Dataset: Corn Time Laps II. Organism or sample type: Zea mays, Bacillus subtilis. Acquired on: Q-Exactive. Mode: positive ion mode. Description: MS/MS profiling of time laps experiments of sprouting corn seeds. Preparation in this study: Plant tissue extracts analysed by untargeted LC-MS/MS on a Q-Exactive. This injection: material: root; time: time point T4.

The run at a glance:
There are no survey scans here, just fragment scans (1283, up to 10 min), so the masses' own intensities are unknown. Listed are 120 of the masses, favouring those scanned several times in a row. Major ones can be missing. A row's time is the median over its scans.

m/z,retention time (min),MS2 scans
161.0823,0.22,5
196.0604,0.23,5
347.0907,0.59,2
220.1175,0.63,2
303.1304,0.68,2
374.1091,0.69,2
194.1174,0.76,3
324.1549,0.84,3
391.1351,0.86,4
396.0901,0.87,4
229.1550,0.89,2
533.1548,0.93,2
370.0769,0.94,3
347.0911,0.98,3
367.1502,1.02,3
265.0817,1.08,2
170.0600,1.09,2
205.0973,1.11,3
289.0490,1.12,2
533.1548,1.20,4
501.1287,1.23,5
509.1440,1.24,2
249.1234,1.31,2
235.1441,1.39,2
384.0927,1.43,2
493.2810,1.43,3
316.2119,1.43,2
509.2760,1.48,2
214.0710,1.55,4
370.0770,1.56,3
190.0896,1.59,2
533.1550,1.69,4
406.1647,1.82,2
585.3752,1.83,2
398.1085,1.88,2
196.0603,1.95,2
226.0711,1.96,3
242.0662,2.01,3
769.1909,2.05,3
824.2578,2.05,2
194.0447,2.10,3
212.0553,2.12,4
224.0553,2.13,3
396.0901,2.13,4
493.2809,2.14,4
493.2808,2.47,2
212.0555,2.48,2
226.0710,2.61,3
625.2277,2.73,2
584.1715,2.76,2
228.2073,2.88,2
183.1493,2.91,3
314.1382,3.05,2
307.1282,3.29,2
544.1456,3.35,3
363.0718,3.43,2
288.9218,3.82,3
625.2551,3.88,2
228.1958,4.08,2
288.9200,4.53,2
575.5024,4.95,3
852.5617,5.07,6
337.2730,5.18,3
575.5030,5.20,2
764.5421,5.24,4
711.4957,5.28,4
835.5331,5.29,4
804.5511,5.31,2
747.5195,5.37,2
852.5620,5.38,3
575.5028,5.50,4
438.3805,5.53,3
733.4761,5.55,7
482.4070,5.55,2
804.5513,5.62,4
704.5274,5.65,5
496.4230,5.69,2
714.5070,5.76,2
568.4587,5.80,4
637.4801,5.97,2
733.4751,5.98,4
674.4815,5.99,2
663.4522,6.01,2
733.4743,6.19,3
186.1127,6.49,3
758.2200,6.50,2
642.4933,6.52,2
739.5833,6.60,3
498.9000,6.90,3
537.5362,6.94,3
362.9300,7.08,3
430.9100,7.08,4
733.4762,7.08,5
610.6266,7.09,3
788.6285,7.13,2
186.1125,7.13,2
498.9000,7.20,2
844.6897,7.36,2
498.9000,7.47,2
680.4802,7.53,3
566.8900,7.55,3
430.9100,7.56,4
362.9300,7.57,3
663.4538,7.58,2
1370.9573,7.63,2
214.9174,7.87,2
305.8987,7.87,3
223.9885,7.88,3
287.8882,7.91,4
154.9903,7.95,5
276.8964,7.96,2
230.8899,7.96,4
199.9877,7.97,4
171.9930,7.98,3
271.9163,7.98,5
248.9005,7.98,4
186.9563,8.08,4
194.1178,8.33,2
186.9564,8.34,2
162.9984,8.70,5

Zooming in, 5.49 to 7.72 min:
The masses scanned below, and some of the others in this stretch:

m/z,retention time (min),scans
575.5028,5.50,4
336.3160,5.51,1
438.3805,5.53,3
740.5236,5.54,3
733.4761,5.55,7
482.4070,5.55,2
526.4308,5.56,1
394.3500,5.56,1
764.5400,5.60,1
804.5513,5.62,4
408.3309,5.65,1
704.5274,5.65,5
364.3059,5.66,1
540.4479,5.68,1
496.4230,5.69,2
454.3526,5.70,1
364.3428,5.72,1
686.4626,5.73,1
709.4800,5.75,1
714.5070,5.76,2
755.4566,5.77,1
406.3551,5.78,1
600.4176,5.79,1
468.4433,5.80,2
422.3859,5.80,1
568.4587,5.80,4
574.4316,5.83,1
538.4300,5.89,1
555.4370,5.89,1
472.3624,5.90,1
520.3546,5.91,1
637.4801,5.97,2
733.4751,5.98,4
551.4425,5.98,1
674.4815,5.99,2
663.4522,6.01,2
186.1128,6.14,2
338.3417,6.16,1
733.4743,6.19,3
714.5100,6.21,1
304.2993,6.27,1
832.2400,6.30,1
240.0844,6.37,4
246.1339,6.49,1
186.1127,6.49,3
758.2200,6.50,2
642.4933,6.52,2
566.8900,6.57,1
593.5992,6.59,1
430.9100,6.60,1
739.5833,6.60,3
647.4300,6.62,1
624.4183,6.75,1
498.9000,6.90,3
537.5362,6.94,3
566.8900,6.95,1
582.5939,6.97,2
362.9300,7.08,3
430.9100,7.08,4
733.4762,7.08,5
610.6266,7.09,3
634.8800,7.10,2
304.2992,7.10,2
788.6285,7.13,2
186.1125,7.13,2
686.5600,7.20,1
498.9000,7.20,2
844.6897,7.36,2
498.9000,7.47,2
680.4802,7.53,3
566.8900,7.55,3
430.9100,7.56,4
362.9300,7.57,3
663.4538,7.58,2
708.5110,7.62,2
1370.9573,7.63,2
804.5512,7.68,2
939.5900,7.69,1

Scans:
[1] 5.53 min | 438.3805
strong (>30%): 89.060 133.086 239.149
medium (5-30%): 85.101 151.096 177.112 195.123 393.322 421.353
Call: C23H52NO6+; most likely C23H48O6 as [M+NH4]+. No structure assigned. Likely class: Organooxygen compounds.
Peak formulas, by exact mass: m/z 85.101 C6H13+; m/z 151.096 C6H15O4+; m/z 195.123 C8H19O5+; m/z 239.149 C10H23O6+ (loss of C13H29N); m/z 393.322 C21H45O6+ (loss of C2H7N); m/z 421.353 C23H49O6+ (loss of NH3)

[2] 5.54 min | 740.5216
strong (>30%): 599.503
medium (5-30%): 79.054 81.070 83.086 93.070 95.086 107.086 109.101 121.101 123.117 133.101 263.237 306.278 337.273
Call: Level 3: PE 36:4 | C41H74NO8P | [M+H]+.
Peak formulas, by exact mass: m/z 79.054 C6H7+; m/z 81.070 C6H9+; m/z 83.086 C6H11+; m/z 93.070 C7H9+; m/z 95.086 C7H11+; m/z 107.086 C8H11+; m/z 109.101 C8H13+; m/z 121.101 C9H13+; m/z 123.117 C9H15+; m/z 133.101 C10H13+; m/z 263.237 C18H31O+; m/z 306.278 C20H36NO+; m/z 337.273 C21H37O3+; m/z 599.503 C39H67O4+ (loss of C2H8NO4P)

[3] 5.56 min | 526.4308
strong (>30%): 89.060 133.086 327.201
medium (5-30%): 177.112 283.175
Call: C27H60NO8+; most likely C27H56O8 as [M+NH4]+. No structure assigned. Likely class: Organooxygen compounds.
Peak formulas, by exact mass: m/z 283.175 C12H27O7+; m/z 327.201 C14H31O8+ (loss of C13H29N)
Chance of each structure for C27H56O8 [M+NH4]+: CCCCCCCCCCCCCOCCOCCOCCOCCOCCOCCOCCO: 0.19; CCCCCCCCCCCC(C)OCCOCCOCCOCCOCCOCCOCCO (in silico): 0.10; not listed: 0.71

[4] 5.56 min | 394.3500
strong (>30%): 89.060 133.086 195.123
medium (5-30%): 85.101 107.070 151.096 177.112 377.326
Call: C21H48NO5+; most likely C21H44O5 as [M+NH4]+. No structure assigned. Likely class: Organooxygen compounds.
Peak formulas, by exact mass: m/z 85.101 C6H13+; m/z 107.070 C4H11O3+; m/z 151.096 C6H15O4+; m/z 195.123 C8H19O5+ (loss of C13H29N); m/z 377.326 C21H45O5+ (loss of NH3)
Chance of each structure for C21H44O5 [M+NH4]+: 2-[2-[2-(2-tridecoxyethoxy)ethoxy]ethoxy]ethanol, CCCCCCCCCCCCCOCCOCCOCCOCCO: 0.13; 2-[2-[2-(2-tridecan-7-yloxyethoxy)ethoxy]ethoxy]ethanol, CCCCCCC(CCCCCC)OCCOCCOCCOCCO: 0.06; CCCCCCCCCCCC(C)OCCOCCOCCOCCO (in silico): 0.04; not listed: 0.77

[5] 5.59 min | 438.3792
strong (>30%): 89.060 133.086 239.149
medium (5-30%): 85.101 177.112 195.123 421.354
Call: C23H52NO6+; most likely C23H48O6 as [M+NH4]+. No structure assigned.
Peak formulas, by exact mass: m/z 85.101 C6H13+; m/z 195.123 C8H19O5+; m/z 239.149 C10H23O6+ (loss of C13H29N); m/z 421.354 C23H49O6+ (loss of NH3)

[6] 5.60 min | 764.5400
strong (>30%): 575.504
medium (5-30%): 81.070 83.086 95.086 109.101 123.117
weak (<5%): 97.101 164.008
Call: Fragments are those of a phosphatidylglycerol (or its isomer BMP). Mass fits PG 34:2, C40H75O10P, as [M+NH4]+.
Peak formulas, by exact mass: m/z 81.070 C6H9+; m/z 83.086 C6H11+; m/z 95.086 C7H11+; m/z 97.101 C7H13+; m/z 109.101 C8H13+; m/z 123.117 C9H15+; m/z 575.504 C37H67O4+

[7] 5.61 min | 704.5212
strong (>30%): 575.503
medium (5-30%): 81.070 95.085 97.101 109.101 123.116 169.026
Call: Composition C38H75NO8P+; not identified further. Likely class: Glycerophospholipids.
Peak formulas, by exact mass: m/z 81.070 C6H9+; m/z 95.085 C7H11+; m/z 97.101 C7H13+; m/z 109.101 C8H13+; m/z 123.116 C9H15+; m/z 169.026 C4H10O5P+; m/z 575.503 C37H67O4+

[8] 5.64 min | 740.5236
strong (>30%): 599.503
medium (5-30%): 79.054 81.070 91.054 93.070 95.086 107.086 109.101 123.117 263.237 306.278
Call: Fragments are those of a phosphatidylethanolamine. Mass fits PE 36:4, C41H74NO8P, as [M+H]+.
Peak formulas, by exact mass: m/z 79.054 C6H7+; m/z 81.070 C6H9+; m/z 91.054 C7H7+; m/z 93.070 C7H9+; m/z 95.086 C7H11+; m/z 107.086 C8H11+; m/z 109.101 C8H13+; m/z 123.117 C9H15+; m/z 263.237 C18H31O+; m/z 306.278 C20H36NO+; m/z 599.503 C39H67O4+ (loss of C2H8NO4P)

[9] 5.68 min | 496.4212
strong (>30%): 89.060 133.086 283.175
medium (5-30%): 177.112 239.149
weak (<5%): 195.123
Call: C26H58NO7+; most likely C26H54O7 as [M+NH4]+. No structure assigned. Likely class: Organooxygen compounds.
Peak formulas, by exact mass: m/z 195.123 C8H19O5+; m/z 239.149 C10H23O6+; m/z 283.175 C12H27O7+

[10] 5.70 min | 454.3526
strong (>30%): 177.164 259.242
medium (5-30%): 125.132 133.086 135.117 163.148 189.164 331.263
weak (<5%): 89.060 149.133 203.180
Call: Composition C26H48NO5+; not identified further.
Peak formulas, by exact mass: m/z 125.132 C9H17+; m/z 135.117 C10H15+; m/z 149.133 C11H17+; m/z 163.148 C12H19+; m/z 177.164 C13H21+; m/z 189.164 C14H21+; m/z 203.180 C15H23+; m/z 259.242 C19H31+ (loss of C7H17NO5)

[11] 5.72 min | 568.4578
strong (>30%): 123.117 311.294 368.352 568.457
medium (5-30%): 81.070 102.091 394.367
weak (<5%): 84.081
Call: Composition C33H62NO6+; not identified further. Likely class: Fatty Acyls.
Peak formulas, by exact mass: m/z 81.070 C6H9+; m/z 84.081 C5H10N+; m/z 102.091 C5H12NO+; m/z 123.117 C9H15+; m/z 311.294 C20H39O2+; m/z 368.352 C23H46NO2+; m/z 394.367 C25H48NO2+ (loss of C8H14O4); m/z 568.457 precursor

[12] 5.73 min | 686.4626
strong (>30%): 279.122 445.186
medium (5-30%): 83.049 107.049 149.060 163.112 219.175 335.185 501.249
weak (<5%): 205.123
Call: C40H64NO8+; most likely C40H60O8 as [M+NH4]+. No structure assigned. Likely class: Benzene and substituted derivatives.
Peak formulas, by exact mass: m/z 83.049 C5H7O+; m/z 107.049 C7H7O+; m/z 149.060 C9H9O2+; m/z 163.112 C11H15O+; m/z 205.123 C13H17O2+; m/z 219.175 C15H23O+; m/z 279.122 C15H19O5+; m/z 335.185 C19H27O5+; m/z 445.186 C24H29O8+; m/z 501.249 C28H37O8+ (loss of C12H27N)
Chance of each structure for C40H60O8 [M+NH4]+: CC(C)(C)c1cc(CCC(=O)OCC2(COC(=O)CCc3cc(C(C)(C)C)c(O)c(C(C)(C)C)c3)COCOC2)cc(C(C)(C)C)c1O (in silico): 0.19; CC(COC=O)(COC(=O)CCc1cc(C(C)(C)C)c(O)c(C(C)(C)C)c1)COC(=O)CCc1cc(C(C)(C)C)c(O)c(C(C)(C)C)c1: 0.05; not listed: 0.76

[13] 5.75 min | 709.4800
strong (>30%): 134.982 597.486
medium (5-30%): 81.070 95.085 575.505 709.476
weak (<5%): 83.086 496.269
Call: C38H71NaO8P+; most likely C38H71O8P as [M+Na]+. No structure assigned. Likely class: Glycerophospholipids.
Peak formulas, by exact mass: m/z 81.070 C6H9+; m/z 83.086 C6H11+; m/z 95.085 C7H11+; m/z 134.982 CH5NaO4P+; m/z 575.505 C37H67O4+ (loss of CH4NaO4P); m/z 709.476 precursor

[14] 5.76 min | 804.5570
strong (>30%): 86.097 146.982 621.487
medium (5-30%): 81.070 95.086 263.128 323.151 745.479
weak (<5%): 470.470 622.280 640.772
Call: C44H80NNaO8P+; most likely C44H80NO8P as [M+Na]+. No structure assigned. Likely class: Glycerophospholipids.
Peak formulas, by exact mass: m/z 81.070 C6H9+; m/z 86.097 C5H12N+; m/z 95.086 C7H11+; m/z 146.982 C2H5NaO4P+; m/z 263.128 C15H19O4+; m/z 745.479 C41H71NaO8P+ (loss of C3H9N)

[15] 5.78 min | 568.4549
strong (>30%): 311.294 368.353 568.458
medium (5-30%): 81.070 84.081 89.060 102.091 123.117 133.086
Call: C33H62NO6+; most likely C33H61NO6 as [M+H]+. No structure assigned. Likely class: Fatty Acyls.
Peak formulas, by exact mass: m/z 81.070 C6H9+; m/z 84.081 C5H10N+; m/z 102.091 C5H12NO+; m/z 123.117 C9H15+; m/z 311.294 C20H39O2+; m/z 368.353 C23H46NO2+; m/z 568.458 precursor
Chance of each structure for C33H61NO6 [M+H]+: CCCCCCCCCCCCCCCCCC(=O)OCCN1C(C)(C)CC(OC(=O)CCC(=O)O)CC1(C)C (in silico): 0.22; not listed: 0.78

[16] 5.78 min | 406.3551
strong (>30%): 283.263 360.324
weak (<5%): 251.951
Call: C22H48NO5+; most likely C22H44O5 as [M+NH4]+. No structure assigned. Some main peaks are unassigned, so the spectrum may be mixed.

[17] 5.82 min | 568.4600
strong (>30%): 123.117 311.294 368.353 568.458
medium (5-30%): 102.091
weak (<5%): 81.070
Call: C33H62NO6+; most likely C33H61NO6 as [M+H]+. No structure assigned. Likely class: Fatty Acyls.
Peak formulas, by exact mass: m/z 81.070 C6H9+; m/z 102.091 C5H12NO+; m/z 123.117 C9H15+; m/z 311.294 C20H39O2+; m/z 368.353 C23H46NO2+; m/z 568.458 precursor
Chance of each structure for C33H61NO6 [M+H]+: CCCCCCCCCCCCCCCCCC(=O)OCCN1C(C)(C)CC(OC(=O)CCC(=O)O)CC1(C)C (in silico): 0.22; not listed: 0.78

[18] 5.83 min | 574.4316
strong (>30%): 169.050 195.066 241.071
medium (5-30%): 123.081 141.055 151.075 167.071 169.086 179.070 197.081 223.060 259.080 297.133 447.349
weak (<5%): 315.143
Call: C31H60NO8+; most likely C31H56O8 as [M+NH4]+. No structure assigned.
Peak formulas, by exact mass: m/z 123.081 C8H11O+; m/z 141.055 C7H9O3+; m/z 151.075 C9H11O2+; m/z 167.071 C9H11O3+; m/z 169.050 C8H9O4+; m/z 169.086 C9H13O3+; m/z 179.070 C10H11O3+; m/z 195.066 C10H11O4+; m/z 197.081 C10H13O4+; m/z 223.060 C11H11O5+; m/z 241.071 C11H13O6+; m/z 259.080 C11H15O7+; m/z 297.133 C15H21O6+; m/z 315.143 C15H23O7+

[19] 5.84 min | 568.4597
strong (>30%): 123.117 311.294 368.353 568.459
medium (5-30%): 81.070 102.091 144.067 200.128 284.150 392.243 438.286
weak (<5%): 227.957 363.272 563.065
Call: C33H62NO6+; most likely C33H61NO6 as [M+H]+. No structure assigned. Likely class: Fatty Acyls.
Peak formulas, by exact mass: m/z 81.070 C6H9+; m/z 102.091 C5H12NO+; m/z 123.117 C9H15+; m/z 200.128 C10H18NO3+; m/z 284.150 C14H22NO5+; m/z 311.294 C20H39O2+; m/z 368.353 C23H46NO2+; m/z 568.459 precursor
Chance of each structure for C33H61NO6 [M+H]+: CCCCCCCCCCCCCCCCCC(=O)OCCN1C(C)(C)CC(OC(=O)CCC(=O)O)CC1(C)C (in silico): 0.22; not listed: 0.78

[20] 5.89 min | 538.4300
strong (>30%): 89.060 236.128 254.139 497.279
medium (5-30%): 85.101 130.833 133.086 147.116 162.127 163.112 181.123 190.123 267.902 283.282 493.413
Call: By mass alone: 163.112 C11H15O+, 89.060 C4H9O2+, 85.101 C6H13+. Ranked ion formulas (unconfirmed): C28H60NO8+ 0.42. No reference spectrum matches.

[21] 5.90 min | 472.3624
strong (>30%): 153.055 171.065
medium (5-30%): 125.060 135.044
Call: C26H50NO6+; most likely C26H46O6 as [M+NH4]+. No structure assigned.
Peak formulas, by exact mass: m/z 125.060 C7H9O2+; m/z 135.044 C8H7O2+; m/z 153.055 C8H9O3+; m/z 171.065 C8H11O4+

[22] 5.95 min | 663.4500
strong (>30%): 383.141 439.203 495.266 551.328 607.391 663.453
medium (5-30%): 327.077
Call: [M+H]+ of Tris(2,4-di-tert-butylphenyl)phosphate (C42H63O4P); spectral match. c1cc(C(C)(C)C)cc(C(C)(C)C)c1OP(=O)(Oc1ccc(C(C)(C)C)cc1C(C)(C)C)Oc1ccc(C(C)(C)C)cc1C(C)(C)C.
Peak formulas, by exact mass: m/z 383.141 C22H24O4P+; m/z 439.203 C26H32O4P+; m/z 495.266 C30H40O4P+ (loss of C12H24); m/z 551.328 C34H48O4P+ (loss of C8H16); m/z 607.391 C38H56O4P+ (loss of C4H8); m/z 663.453 precursor

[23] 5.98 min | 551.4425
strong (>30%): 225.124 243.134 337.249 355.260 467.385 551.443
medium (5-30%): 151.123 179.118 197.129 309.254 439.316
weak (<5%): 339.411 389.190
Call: Best ion formula, uncertain: C32H59N2O5+. Likely class: Carboxylic acids and derivatives.
Peak formulas, by exact mass: m/z 151.123 C9H15N2+; m/z 179.118 C10H15N2O+; m/z 197.129 C10H17N2O2+; m/z 225.124 C11H17N2O3+; m/z 243.134 C11H19N2O4+; m/z 309.254 C18H33N2O2+; m/z 337.249 C19H33N2O3+; m/z 355.260 C19H35N2O4+ (loss of C13H24O); m/z 439.316 C24H43N2O5+ (loss of C8H16); m/z 467.385 C27H51N2O4+ (loss of C5H8O); m/z 551.443 precursor

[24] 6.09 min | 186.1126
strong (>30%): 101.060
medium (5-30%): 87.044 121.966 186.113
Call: Composition C9H16NO3+; not identified further.
Peak formulas, by exact mass: m/z 87.044 C4H7O2+ (loss of C5H9NO); m/z 101.060 C5H9O2+ (loss of C4H7NO); m/z 186.113 precursor

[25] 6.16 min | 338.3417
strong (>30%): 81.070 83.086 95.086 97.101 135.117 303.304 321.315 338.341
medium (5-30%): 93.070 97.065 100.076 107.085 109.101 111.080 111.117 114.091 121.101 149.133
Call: C22H44NO+; most likely C22H43NO as [M+H]+. No structure assigned. Likely class: Fatty Acyls.
Peak formulas, by exact mass: m/z 81.070 C6H9+; m/z 83.086 C6H11+; m/z 93.070 C7H9+; m/z 95.086 C7H11+; m/z 97.065 C6H9O+; m/z 97.101 C7H13+; m/z 100.076 C5H10NO+; m/z 107.085 C8H11+; m/z 109.101 C8H13+; m/z 111.080 C7H11O+; m/z 111.117 C8H15+; m/z 114.091 C6H12NO+; m/z 121.101 C9H13+; m/z 135.117 C10H15+; m/z 149.133 C11H17+; m/z 303.304 C22H39+ (loss of H2O + NH3); m/z 321.315 C22H41O+ (loss of NH3); m/z 338.341 precursor

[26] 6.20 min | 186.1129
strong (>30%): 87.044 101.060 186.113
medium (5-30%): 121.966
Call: Composition C9H16NO3+; not identified further.
Peak formulas, by exact mass: m/z 87.044 C4H7O2+ (loss of C5H9NO); m/z 101.060 C5H9O2+ (loss of C4H7NO); m/z 186.113 precursor

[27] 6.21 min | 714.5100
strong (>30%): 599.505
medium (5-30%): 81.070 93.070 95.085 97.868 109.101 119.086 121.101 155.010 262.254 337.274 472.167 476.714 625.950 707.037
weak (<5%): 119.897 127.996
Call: Composition C39H73NO8P+; not identified further. Likely class: Glycerophospholipids.
Peak formulas, by exact mass: m/z 81.070 C6H9+; m/z 93.070 C7H9+; m/z 95.085 C7H11+; m/z 109.101 C8H13+; m/z 119.086 C9H11+; m/z 121.101 C9H13+; m/z 155.010 C3H8O5P+; m/z 262.254 C18H32N+; m/z 337.274 C21H37O3+

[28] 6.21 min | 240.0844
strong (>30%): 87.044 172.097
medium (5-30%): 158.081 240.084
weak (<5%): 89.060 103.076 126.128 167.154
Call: C9H15NNaO5+; most likely C9H15NO5 as [M+Na]+. No structure assigned. Another ion of the same compound would help confirm this.
Peak formulas, by exact mass: m/z 87.044 C4H7O2+ (loss of C5H8NNaO3); m/z 89.060 C4H9O2+ (loss of C5H6NNaO3); m/z 103.076 C5H11O2+ (loss of C4H4NNaO3); m/z 158.081 C7H12NO3+ (loss of C2H3NaO2); m/z 172.097 C8H14NO3+ (loss of CHNaO2); m/z 240.084 precursor

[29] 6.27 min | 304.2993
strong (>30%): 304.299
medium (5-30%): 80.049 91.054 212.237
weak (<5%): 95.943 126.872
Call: Composition C21H38N+; not identified further. Likely class: Benzene and substituted derivatives.
Peak formulas, by exact mass: m/z 80.049 C5H6N+; m/z 91.054 C7H7+; m/z 212.237 C14H30N+ (loss of C7H8); m/z 304.299 precursor

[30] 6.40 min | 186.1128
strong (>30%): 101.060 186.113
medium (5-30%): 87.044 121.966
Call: Composition C9H16NO3+; not identified further.
Peak formulas, by exact mass: m/z 87.044 C4H7O2+ (loss of C5H9NO); m/z 101.060 C5H9O2+ (loss of C4H7NO); m/z 186.113 precursor

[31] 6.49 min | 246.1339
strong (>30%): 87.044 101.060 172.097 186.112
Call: C11H20NO5+; most likely C11H19NO5 as [M+H]+. No structure assigned.
Peak formulas, by exact mass: m/z 87.044 C4H7O2+ (loss of C7H13NO3); m/z 101.060 C5H9O2+ (loss of C6H11NO3); m/z 172.097 C8H14NO3+ (loss of C3H6O2); m/z 186.112 C9H16NO3+ (loss of C2H4O2)
Chance of each structure for C11H19NO5 [M+H]+: CCC(=O)OCCN(CCOC(C)=O)C(C)=O (in silico): 0.14; CCC(=O)N(CCOC(C)=O)CCOC(C)=O (in silico): 0.05; not listed: 0.81

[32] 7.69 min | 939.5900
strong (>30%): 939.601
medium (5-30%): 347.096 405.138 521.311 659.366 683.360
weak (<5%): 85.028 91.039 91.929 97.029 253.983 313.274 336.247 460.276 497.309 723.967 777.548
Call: By mass alone: 97.029 C5H5O2+, 91.039 C3H7O3+, 85.028 C4H5O2+. Formula: undetermined. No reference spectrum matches.

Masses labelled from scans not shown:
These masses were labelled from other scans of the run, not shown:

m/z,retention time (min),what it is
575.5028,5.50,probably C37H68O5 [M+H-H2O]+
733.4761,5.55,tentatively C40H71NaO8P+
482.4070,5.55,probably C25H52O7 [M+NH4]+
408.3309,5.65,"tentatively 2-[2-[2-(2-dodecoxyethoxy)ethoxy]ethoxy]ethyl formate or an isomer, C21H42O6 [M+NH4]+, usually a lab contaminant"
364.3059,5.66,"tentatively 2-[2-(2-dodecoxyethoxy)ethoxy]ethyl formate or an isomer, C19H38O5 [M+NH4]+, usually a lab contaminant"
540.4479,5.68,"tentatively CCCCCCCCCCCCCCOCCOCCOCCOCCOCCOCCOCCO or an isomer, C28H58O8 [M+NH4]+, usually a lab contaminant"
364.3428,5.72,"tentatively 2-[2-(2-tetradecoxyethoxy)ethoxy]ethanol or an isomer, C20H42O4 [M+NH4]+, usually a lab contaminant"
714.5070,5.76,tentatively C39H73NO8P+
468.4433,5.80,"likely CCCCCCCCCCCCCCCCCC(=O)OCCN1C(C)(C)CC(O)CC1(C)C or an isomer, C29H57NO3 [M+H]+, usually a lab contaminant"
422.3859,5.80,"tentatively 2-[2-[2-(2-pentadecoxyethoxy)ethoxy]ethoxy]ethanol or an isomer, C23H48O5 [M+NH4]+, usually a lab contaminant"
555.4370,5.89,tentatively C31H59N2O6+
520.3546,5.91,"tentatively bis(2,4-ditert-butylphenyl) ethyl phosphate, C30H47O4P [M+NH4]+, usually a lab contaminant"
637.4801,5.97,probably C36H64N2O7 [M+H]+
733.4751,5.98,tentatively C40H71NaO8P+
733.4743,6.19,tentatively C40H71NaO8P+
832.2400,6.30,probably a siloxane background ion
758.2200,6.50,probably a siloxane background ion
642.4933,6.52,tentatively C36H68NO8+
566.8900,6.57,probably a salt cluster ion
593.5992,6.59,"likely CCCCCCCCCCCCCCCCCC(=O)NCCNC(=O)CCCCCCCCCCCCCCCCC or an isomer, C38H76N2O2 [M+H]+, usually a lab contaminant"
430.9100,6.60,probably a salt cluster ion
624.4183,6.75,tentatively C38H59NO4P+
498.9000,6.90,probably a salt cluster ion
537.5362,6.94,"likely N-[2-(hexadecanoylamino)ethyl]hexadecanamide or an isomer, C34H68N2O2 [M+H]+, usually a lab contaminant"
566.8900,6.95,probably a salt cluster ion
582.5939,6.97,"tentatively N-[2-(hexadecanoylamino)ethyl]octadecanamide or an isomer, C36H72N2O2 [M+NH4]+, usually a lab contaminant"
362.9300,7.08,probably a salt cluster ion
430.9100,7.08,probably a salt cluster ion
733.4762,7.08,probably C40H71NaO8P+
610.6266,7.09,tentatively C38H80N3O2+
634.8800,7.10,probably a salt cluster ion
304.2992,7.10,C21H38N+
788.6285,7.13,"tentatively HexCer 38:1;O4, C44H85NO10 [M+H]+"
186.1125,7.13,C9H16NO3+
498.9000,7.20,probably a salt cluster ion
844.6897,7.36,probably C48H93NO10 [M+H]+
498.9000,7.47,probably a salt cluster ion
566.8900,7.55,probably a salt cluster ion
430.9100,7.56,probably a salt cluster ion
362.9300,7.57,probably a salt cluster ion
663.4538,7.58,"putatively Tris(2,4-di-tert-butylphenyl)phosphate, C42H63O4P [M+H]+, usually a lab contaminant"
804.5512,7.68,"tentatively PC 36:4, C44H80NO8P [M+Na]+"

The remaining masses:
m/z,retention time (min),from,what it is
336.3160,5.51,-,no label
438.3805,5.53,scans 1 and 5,probably C23H48O6 [M+NH4]+
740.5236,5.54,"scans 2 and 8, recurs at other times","PE 36:4, C41H74NO8P [M+H]+ (perhaps background, or a peak's tail)"
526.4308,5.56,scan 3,probably C27H56O8 [M+NH4]+
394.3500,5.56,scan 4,probably C21H44O5 [M+NH4]+
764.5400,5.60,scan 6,"PG 34:2 or its isomer BMP, C40H75O10P [M+NH4]+"
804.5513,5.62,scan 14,probably C44H80NO8P [M+Na]+
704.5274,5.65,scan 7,C38H75NO8P+
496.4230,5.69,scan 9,"probably C26H54O7 [M+NH4]+, in a PEG-type series, so probably a contaminant"
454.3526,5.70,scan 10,C26H48NO5+
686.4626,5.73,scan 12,probably C40H60O8 [M+NH4]+
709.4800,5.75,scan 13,probably C38H71O8P [M+Na]+
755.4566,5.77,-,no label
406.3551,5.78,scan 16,probably C22H44O5 [M+NH4]+ (the spectrum may be mixed)
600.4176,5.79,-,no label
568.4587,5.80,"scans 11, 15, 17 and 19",probably C33H61NO6 [M+H]+
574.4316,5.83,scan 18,probably C31H56O8 [M+NH4]+
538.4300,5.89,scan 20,no label
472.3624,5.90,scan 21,probably C26H46O6 [M+NH4]+
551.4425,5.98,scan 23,tentatively C32H59N2O5+
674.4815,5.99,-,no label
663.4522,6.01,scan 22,"putatively Tris(2,4-di-tert-butylphenyl)phosphate, C42H63O4P [M+H]+, usually a lab contaminant"
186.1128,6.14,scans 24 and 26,C9H16NO3+
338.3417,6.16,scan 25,probably C22H43NO [M+H]+
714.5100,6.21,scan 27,C39H73NO8P+
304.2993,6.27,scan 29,C21H38N+
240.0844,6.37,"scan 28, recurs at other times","probably C9H15NO5 [M+Na]+ (perhaps background, or a peak's tail)"
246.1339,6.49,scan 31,probably C11H19NO5 [M+H]+
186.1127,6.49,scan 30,C9H16NO3+
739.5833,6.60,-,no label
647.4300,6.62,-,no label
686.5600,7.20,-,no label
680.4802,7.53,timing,"probably [M+NH4]+ of the molecule that gives 663.4538 (putatively Tris(2,4-di-tert-butylphenyl)phosphate), usually a lab contaminant"
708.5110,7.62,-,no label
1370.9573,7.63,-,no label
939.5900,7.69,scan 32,no label

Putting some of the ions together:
- At 7.58 min, 2 masses probably come from one molecule, putatively Tris(2,4-di-tert-butylphenyl)phosphate (C42H63O4P), usually a lab contaminant: 663.4538 [M+H]+ and 680.4802 [M+NH4]+.